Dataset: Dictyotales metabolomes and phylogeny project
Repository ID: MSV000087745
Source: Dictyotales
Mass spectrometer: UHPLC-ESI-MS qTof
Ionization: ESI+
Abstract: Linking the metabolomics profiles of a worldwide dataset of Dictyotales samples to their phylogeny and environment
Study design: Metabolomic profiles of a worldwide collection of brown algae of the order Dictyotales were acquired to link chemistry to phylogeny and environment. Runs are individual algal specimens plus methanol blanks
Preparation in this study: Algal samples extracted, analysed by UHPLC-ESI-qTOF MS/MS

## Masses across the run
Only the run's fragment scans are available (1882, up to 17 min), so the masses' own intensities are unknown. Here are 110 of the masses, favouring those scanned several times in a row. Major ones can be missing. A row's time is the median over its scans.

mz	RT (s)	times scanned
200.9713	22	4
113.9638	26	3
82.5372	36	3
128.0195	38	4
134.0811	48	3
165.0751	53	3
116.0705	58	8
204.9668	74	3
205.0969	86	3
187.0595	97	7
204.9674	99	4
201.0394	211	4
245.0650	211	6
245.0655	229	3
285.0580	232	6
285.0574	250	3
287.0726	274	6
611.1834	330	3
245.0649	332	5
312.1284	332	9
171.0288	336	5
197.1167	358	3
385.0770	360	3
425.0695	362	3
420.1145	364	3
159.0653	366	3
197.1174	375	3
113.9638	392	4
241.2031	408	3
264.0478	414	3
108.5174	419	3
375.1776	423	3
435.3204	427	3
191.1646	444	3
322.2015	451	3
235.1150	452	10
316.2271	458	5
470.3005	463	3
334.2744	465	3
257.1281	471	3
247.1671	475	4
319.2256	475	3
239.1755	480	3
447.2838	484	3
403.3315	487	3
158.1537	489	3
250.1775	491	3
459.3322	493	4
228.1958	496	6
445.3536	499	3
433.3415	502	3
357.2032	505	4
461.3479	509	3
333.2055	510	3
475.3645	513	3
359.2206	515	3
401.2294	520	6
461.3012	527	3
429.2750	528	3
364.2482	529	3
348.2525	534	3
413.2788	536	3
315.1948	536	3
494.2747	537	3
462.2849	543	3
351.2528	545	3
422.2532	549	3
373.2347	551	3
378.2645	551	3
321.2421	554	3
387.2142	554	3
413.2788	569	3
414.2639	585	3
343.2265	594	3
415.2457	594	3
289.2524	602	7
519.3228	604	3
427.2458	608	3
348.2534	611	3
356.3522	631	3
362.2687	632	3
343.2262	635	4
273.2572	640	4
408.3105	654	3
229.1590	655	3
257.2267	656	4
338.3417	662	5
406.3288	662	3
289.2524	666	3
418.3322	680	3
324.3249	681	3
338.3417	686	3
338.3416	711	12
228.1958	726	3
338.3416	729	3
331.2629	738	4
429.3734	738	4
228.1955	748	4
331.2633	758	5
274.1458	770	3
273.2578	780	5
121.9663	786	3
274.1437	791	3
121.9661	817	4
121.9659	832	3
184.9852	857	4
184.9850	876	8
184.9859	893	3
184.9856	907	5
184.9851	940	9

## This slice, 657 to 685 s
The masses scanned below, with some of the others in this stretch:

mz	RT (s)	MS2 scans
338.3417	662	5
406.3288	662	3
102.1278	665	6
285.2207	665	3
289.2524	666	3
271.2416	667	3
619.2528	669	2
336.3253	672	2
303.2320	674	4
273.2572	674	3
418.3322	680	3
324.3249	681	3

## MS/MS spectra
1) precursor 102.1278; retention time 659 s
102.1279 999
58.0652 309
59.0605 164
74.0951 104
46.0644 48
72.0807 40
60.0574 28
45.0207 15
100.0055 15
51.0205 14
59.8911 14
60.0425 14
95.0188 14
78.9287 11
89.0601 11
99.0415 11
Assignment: [M+H]+ of C6H15N; best candidate, uncertain: Triethylamine, CCN(CC)CC. (p = 0.61). Class: Organonitrogen compounds. A better scan would help confirm this.
Candidates for C6H15N [M+H]+, with the chance of each:
  Triethylamine, CCN(CC)CC: 0.61
  none of these: 0.39
Fragment ions:
  46.0644 = C2H8N+ (loss of C4H8)
  58.0652 = C3H8N+ (loss of C3H8)
  72.0807 = C4H10N+ (loss of C2H6)
  102.1279 = precursor

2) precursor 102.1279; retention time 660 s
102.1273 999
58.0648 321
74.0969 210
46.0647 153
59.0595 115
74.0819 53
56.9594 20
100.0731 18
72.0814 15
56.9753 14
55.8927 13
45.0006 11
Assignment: [M+H]+ of C6H15N, probably Triethylamine, CCN(CC)CC. (p = 0.82). Class: Organonitrogen compounds.
Candidates for C6H15N [M+H]+, with the chance of each:
  Triethylamine, CCN(CC)CC: 0.82
  none of these: 0.18
Fragment ions:
  46.0647 = C2H8N+ (loss of C4H8)
  58.0648 = C3H8N+ (loss of C3H8)
  72.0814 = C4H10N+ (loss of C2H6)
  74.0969 = C4H12N+ (loss of C2H4)
  102.1273 = precursor

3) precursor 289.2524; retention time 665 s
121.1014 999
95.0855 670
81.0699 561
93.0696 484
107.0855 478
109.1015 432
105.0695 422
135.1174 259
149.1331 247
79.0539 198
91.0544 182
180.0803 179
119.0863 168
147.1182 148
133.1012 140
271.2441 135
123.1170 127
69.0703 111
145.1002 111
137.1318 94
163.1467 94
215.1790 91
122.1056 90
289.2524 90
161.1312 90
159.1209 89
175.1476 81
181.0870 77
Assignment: The ion is C20H33O+. (p = 1.00). Class: Prenol lipids.
Fragment ions:
  69.0703 = C5H9+
  79.0539 = C6H7+
  81.0699 = C6H9+
  91.0544 = C7H7+
  93.0696 = C7H9+
  95.0855 = C7H11+
  105.0695 = C8H9+
  107.0855 = C8H11+
  109.1015 = C8H13+
  119.0863 = C9H11+
  121.1014 = C9H13+
  123.1170 = C9H15+
  133.1012 = C10H13+
  135.1174 = C10H15+
  137.1318 = C10H17+
  145.1002 = C11H13+
  149.1331 = C11H17+
  175.1476 = C13H19+
  215.1790 = C16H23+ (loss of C4H10O)
  289.2524 = precursor

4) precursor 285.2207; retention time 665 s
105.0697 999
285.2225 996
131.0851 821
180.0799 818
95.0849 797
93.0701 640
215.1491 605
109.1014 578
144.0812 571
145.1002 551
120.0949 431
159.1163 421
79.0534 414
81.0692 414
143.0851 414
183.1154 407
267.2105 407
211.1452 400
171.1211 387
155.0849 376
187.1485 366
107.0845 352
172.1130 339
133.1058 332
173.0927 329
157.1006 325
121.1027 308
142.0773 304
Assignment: The ion is C20H29O+. (p = 1.00).
Candidates for C20H28O [M+H]+, with the chance of each:
  3,4-didehydro retinol, CC(C=CC1=C(C)C=CCC1(C)C)=CC=CC(C)=CCO: 0.25
  none of these: 0.75
Fragment ions:
  79.0534 = C6H7+
  81.0692 = C6H9+
  93.0701 = C7H9+
  95.0849 = C7H11+
  105.0697 = C8H9+
  107.0845 = C8H11+
  109.1014 = C8H13+
  131.0851 = C10H11+
  142.0773 = C11H10+•
  143.0851 = C11H11+
  145.1002 = C11H13+
  155.0849 = C12H11+
  157.1006 = C12H13+
  159.1163 = C12H15+
  187.1485 = C14H19+ (loss of C6H10O)
  267.2105 = C20H27+ (loss of H2O)
  285.2225 = precursor

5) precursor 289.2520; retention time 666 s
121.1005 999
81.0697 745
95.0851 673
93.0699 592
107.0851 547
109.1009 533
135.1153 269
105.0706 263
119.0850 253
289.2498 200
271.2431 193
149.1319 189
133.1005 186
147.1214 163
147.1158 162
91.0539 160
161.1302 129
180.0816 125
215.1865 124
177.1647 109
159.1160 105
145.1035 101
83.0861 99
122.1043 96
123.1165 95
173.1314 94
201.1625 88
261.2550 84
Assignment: The ion is C20H33O+. (p = 1.00). Class: Prenol lipids.
Fragment ions:
  81.0697 = C6H9+
  83.0861 = C6H11+
  91.0539 = C7H7+
  93.0699 = C7H9+
  95.0851 = C7H11+
  105.0706 = C8H9+
  107.0851 = C8H11+
  109.1009 = C8H13+
  119.0850 = C9H11+
  121.1005 = C9H13+
  123.1165 = C9H15+
  133.1005 = C10H13+
  149.1319 = C11H17+
  159.1160 = C12H15+
  177.1647 = C13H21+
  271.2431 = C20H31+ (loss of H2O)
  289.2498 = precursor

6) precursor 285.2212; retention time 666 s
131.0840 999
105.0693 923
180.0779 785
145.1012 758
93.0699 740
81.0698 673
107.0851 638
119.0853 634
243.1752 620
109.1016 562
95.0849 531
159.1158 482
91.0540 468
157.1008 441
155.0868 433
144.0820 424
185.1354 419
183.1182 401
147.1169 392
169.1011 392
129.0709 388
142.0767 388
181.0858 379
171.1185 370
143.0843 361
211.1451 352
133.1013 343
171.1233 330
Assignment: Losses from the precursor: C3H6 to 243.1752. Low-mass fragments fit 169.1011 C13H13+, 157.1008 C12H13+, 147.1169 C11H15+, 145.1012 C11H13+, 133.1013 C10H13+, 119.0853 C9H11+, 109.1016 C8H13+, 107.0851 C8H11+, 105.0693 C8H9+, 95.0849 C7H11+, 93.0699 C7H9+, 91.0540 C7H7+, 81.0698 C6H9+.

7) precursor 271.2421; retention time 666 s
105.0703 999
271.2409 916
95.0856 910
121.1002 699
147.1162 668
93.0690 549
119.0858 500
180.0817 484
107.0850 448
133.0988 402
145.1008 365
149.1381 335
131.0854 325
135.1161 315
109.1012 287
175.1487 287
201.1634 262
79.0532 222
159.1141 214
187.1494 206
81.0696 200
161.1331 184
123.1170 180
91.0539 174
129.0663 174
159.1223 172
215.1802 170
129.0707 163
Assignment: Losses from the precursor: C4H8 to 215.1802. Low-mass fragments fit 161.1331 C12H17+, 147.1162 C11H15+, 145.1008 C11H13+, 135.1161 C10H15+, 131.0854 C10H11+, 129.0707 C10H9+, 123.1170 C9H15+, 119.0858 C9H11+, 109.1012 C8H13+, 107.0850 C8H11+, 105.0703 C8H9+, 95.0856 C7H11+, 93.0690 C7H9+, 91.0539 C7H7+, 81.0696 C6H9+.

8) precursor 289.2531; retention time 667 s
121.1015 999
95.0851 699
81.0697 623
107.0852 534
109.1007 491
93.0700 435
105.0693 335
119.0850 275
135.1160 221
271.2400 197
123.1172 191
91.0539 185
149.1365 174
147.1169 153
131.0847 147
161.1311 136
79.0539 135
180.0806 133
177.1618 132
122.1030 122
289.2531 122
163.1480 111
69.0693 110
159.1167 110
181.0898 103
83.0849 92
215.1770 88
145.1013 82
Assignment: The ion is C20H33O+. (p = 1.00).
Fragment ions:
  69.0693 = C5H9+
  79.0539 = C6H7+
  81.0697 = C6H9+
  83.0849 = C6H11+
  91.0539 = C7H7+
  93.0700 = C7H9+
  95.0851 = C7H11+
  105.0693 = C8H9+
  107.0852 = C8H11+
  109.1007 = C8H13+
  119.0850 = C9H11+
  121.1015 = C9H13+
  123.1172 = C9H15+
  131.0847 = C10H11+
  135.1160 = C10H15+
  145.1013 = C11H13+
  147.1169 = C11H15+
  159.1167 = C12H15+
  163.1480 = C12H19+
  289.2531 = precursor

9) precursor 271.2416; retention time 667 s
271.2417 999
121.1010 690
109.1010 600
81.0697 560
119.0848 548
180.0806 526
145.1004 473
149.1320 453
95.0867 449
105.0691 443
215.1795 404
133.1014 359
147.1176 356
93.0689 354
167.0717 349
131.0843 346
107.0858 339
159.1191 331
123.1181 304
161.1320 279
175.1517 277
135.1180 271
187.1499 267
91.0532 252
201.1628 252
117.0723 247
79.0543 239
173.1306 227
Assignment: The ion is C20H31+. (p = 1.00).
Fragment ions:
  79.0543 = C6H7+
  81.0697 = C6H9+
  91.0532 = C7H7+
  93.0689 = C7H9+
  105.0691 = C8H9+
  107.0858 = C8H11+
  109.1010 = C8H13+
  119.0848 = C9H11+
  121.1010 = C9H13+
  133.1014 = C10H13+
  145.1004 = C11H13+
  147.1176 = C11H15+
  149.1320 = C11H17+
  161.1320 = C12H17+
  201.1628 = C15H21+ (loss of C5H10)
  215.1795 = C16H23+ (loss of C4H8)
  271.2417 = precursor

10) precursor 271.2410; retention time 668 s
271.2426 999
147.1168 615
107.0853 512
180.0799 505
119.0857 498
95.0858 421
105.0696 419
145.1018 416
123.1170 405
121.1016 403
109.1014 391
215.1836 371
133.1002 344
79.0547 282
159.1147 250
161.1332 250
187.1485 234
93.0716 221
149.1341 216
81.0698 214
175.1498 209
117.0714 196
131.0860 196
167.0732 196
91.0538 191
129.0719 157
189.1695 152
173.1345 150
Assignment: The ion is C20H31+. (p = 1.00).
Fragment ions:
  79.0547 = C6H7+
  81.0698 = C6H9+
  91.0538 = C7H7+
  95.0858 = C7H11+
  105.0696 = C8H9+
  107.0853 = C8H11+
  109.1014 = C8H13+
  119.0857 = C9H11+
  121.1016 = C9H13+
  123.1170 = C9H15+
  131.0860 = C10H11+
  133.1002 = C10H13+
  145.1018 = C11H13+
  147.1168 = C11H15+
  161.1332 = C12H17+
  187.1485 = C14H19+ (loss of C6H12)

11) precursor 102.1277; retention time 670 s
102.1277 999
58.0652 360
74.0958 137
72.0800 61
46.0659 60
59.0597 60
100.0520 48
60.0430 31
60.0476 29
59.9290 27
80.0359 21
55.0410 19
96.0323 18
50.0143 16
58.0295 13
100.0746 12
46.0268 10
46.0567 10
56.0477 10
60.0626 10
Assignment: [M+H]+ of C6H15N; best candidate, uncertain: Triethylamine, CCN(CC)CC. (p = 0.61). Class: Organonitrogen compounds. A better scan would help confirm this.
Candidates for C6H15N [M+H]+, with the chance of each:
  Triethylamine, CCN(CC)CC: 0.61
  none of these: 0.39
Fragment ions:
  46.0659 = C2H8N+ (loss of C4H8)
  58.0652 = C3H8N+ (loss of C3H8)
  72.0800 = C4H10N+ (loss of C2H6)
  74.0958 = C4H12N+ (loss of C2H4)
  102.1277 = precursor

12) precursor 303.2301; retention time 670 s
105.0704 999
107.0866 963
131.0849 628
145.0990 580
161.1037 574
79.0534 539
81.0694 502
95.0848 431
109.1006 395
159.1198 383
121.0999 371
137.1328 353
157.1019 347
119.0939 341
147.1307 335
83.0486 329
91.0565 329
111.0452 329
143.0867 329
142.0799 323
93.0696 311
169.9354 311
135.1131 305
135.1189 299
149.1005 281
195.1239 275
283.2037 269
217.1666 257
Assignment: The ion is C20H31O2+.

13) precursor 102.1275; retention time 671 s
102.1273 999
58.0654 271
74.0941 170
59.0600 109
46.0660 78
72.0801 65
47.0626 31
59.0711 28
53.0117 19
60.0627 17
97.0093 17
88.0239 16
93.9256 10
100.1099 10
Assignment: [M+H]+ of C6H15N; best candidate, uncertain: Triethylamine, CCN(CC)CC. (p = 0.61). Class: Organonitrogen compounds. A better scan would help confirm this.
Candidates for C6H15N [M+H]+, with the chance of each:
  Triethylamine, CCN(CC)CC: 0.61
  none of these: 0.39
Fragment ions:
  46.0660 = C2H8N+ (loss of C4H8)
  58.0654 = C3H8N+ (loss of C3H8)
  72.0801 = C4H10N+ (loss of C2H6)
  102.1273 = precursor

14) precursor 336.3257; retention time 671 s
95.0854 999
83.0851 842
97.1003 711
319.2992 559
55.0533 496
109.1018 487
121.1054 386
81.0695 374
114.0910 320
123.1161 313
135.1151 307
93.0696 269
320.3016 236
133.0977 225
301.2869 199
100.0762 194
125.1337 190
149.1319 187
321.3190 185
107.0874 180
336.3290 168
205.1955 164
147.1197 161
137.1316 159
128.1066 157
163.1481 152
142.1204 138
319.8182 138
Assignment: C22H42NO+; most likely C22H41NO as [M+H]+. No structure assigned. (p = 0.91).
Fragment ions:
  55.0533 = C4H7+
  81.0695 = C6H9+
  83.0851 = C6H11+
  93.0696 = C7H9+
  95.0854 = C7H11+
  97.1003 = C7H13+
  100.0762 = C5H10NO+
  109.1018 = C8H13+
  114.0910 = C6H12NO+
  123.1161 = C9H15+
  128.1066 = C7H14NO+
  137.1316 = C10H17+
  149.1319 = C11H17+
  163.1481 = C12H19+
  205.1955 = C15H25+
  319.2992 = C22H39O+ (loss of NH3)
  336.3290 = precursor

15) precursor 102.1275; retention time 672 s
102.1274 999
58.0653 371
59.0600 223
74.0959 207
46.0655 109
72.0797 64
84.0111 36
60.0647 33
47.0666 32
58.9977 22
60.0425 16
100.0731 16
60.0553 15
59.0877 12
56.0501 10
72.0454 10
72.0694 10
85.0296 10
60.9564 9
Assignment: [M+H]+ of C6H15N; best candidate, uncertain: Triethylamine, CCN(CC)CC. (p = 0.61). Class: Organonitrogen compounds. A better scan would help confirm this.
Candidates for C6H15N [M+H]+, with the chance of each:
  Triethylamine, CCN(CC)CC: 0.61
  none of these: 0.39
Fragment ions:
  46.0655 = C2H8N+ (loss of C4H8)
  58.0653 = C3H8N+ (loss of C3H8)
  74.0959 = C4H12N+ (loss of C2H4)
  102.1274 = precursor

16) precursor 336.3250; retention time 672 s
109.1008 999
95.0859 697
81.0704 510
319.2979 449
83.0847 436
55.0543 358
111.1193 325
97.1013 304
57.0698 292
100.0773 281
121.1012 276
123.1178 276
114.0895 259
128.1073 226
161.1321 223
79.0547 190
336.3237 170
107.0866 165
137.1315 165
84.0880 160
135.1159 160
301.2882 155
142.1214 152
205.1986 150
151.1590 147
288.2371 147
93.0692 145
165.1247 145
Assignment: C22H42NO+; most likely C22H41NO as [M+H]+. No structure assigned. (p = 0.91).
Fragment ions:
  55.0543 = C4H7+
  57.0698 = C4H9+
  79.0547 = C6H7+
  81.0704 = C6H9+
  83.0847 = C6H11+
  93.0692 = C7H9+
  95.0859 = C7H11+
  97.1013 = C7H13+
  109.1008 = C8H13+
  121.1012 = C9H13+
  123.1178 = C9H15+
  128.1073 = C7H14NO+
  135.1159 = C10H15+
  137.1315 = C10H17+
  161.1321 = C12H17+
  301.2882 = C22H37+ (loss of H2O + NH3)
  319.2979 = C22H39O+ (loss of NH3)
  336.3237 = precursor

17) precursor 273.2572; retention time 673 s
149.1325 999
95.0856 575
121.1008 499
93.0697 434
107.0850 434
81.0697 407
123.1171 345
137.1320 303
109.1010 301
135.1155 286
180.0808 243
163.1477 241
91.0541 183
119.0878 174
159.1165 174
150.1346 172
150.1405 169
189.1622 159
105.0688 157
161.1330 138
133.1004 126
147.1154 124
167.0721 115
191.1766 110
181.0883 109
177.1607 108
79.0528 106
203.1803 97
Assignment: The ion is C20H33+. (p = 1.00).
Fragment ions:
  81.0697 = C6H9+
  91.0541 = C7H7+
  93.0697 = C7H9+
  95.0856 = C7H11+
  107.0850 = C8H11+
  109.1010 = C8H13+
  121.1008 = C9H13+
  123.1171 = C9H15+
  133.1004 = C10H13+
  137.1320 = C10H17+
  149.1325 = C11H17+
  159.1165 = C12H15+
  161.1330 = C12H17+
  163.1477 = C12H19+
  203.1803 = C15H23+ (loss of C5H10)

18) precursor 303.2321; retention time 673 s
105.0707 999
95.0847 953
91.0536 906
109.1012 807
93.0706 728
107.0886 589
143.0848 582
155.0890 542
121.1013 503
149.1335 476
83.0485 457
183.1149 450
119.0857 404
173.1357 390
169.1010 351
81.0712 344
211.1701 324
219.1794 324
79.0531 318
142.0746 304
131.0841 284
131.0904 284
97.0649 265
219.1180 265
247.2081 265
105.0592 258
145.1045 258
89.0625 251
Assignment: The ion is C20H31O2+.

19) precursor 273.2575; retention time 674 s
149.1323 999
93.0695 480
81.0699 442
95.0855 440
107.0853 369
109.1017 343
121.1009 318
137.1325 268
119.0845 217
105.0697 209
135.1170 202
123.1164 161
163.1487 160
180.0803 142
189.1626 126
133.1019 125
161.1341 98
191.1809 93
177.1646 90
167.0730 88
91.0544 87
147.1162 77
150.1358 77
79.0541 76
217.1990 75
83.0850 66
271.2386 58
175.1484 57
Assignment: The ion is C20H33+. (p = 1.00).
Fragment ions:
  79.0541 = C6H7+
  81.0699 = C6H9+
  83.0850 = C6H11+
  91.0544 = C7H7+
  93.0695 = C7H9+
  95.0855 = C7H11+
  105.0697 = C8H9+
  107.0853 = C8H11+
  109.1017 = C8H13+
  121.1009 = C9H13+
  123.1164 = C9H15+
  133.1019 = C10H13+
  135.1170 = C10H15+
  137.1325 = C10H17+
  147.1162 = C11H15+
  149.1323 = C11H17+
  163.1487 = C12H19+
  175.1484 = C13H19+ (loss of C7H14)
  177.1646 = C13H21+ (loss of C7H12)
  189.1626 = C14H21+ (loss of C6H12)

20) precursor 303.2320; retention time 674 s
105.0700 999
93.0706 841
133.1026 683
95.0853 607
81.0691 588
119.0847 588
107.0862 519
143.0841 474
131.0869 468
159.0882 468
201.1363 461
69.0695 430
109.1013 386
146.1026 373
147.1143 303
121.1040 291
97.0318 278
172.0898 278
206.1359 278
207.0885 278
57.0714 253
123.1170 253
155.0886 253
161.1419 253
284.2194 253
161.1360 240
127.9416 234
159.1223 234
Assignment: The ion is C20H31O2+.

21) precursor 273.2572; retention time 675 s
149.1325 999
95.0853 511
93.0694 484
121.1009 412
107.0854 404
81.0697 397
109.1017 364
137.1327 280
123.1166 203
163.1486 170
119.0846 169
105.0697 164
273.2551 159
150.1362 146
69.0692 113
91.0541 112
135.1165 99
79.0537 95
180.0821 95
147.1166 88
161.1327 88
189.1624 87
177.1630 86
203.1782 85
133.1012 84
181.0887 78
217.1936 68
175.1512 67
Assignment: The ion is C20H33+. (p = 1.00).
Fragment ions:
  69.0692 = C5H9+
  79.0537 = C6H7+
  81.0697 = C6H9+
  91.0541 = C7H7+
  93.0694 = C7H9+
  95.0853 = C7H11+
  105.0697 = C8H9+
  107.0854 = C8H11+
  109.1017 = C8H13+
  119.0846 = C9H11+
  121.1009 = C9H13+
  123.1166 = C9H15+
  133.1012 = C10H13+
  135.1165 = C10H15+
  137.1327 = C10H17+
  147.1166 = C11H15+
  149.1325 = C11H17+
  161.1327 = C12H17+
  163.1486 = C12H19+
  177.1630 = C13H21+ (loss of C7H12)
  203.1782 = C15H23+ (loss of C5H10)
  273.2551 = precursor

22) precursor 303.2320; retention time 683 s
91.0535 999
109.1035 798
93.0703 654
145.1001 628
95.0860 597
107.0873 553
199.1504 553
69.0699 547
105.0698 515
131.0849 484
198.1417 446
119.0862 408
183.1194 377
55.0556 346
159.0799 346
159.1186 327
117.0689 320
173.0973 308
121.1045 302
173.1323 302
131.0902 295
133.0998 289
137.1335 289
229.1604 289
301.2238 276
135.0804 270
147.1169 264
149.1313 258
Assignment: The ion is C20H31O2+.

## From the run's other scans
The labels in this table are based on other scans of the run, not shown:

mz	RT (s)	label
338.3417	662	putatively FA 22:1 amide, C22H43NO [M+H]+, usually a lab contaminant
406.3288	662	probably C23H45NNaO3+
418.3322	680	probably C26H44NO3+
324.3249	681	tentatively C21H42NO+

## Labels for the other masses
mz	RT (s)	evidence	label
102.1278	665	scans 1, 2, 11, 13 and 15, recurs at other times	likely Triethylamine, C6H15N [M+H]+, usually a lab contaminant (perhaps background, or a peak's tail)
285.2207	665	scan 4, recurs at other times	C20H29O+ (perhaps background, or a peak's tail)
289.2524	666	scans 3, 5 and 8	C20H33O+
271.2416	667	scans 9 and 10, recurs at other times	C20H31+ (perhaps background, or a peak's tail)
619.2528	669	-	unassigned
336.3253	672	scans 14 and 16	probably C22H41NO [M+H]+
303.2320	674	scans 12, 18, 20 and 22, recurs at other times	probably C20H31O2+ (perhaps background, or a peak's tail)
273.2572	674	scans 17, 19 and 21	C20H33+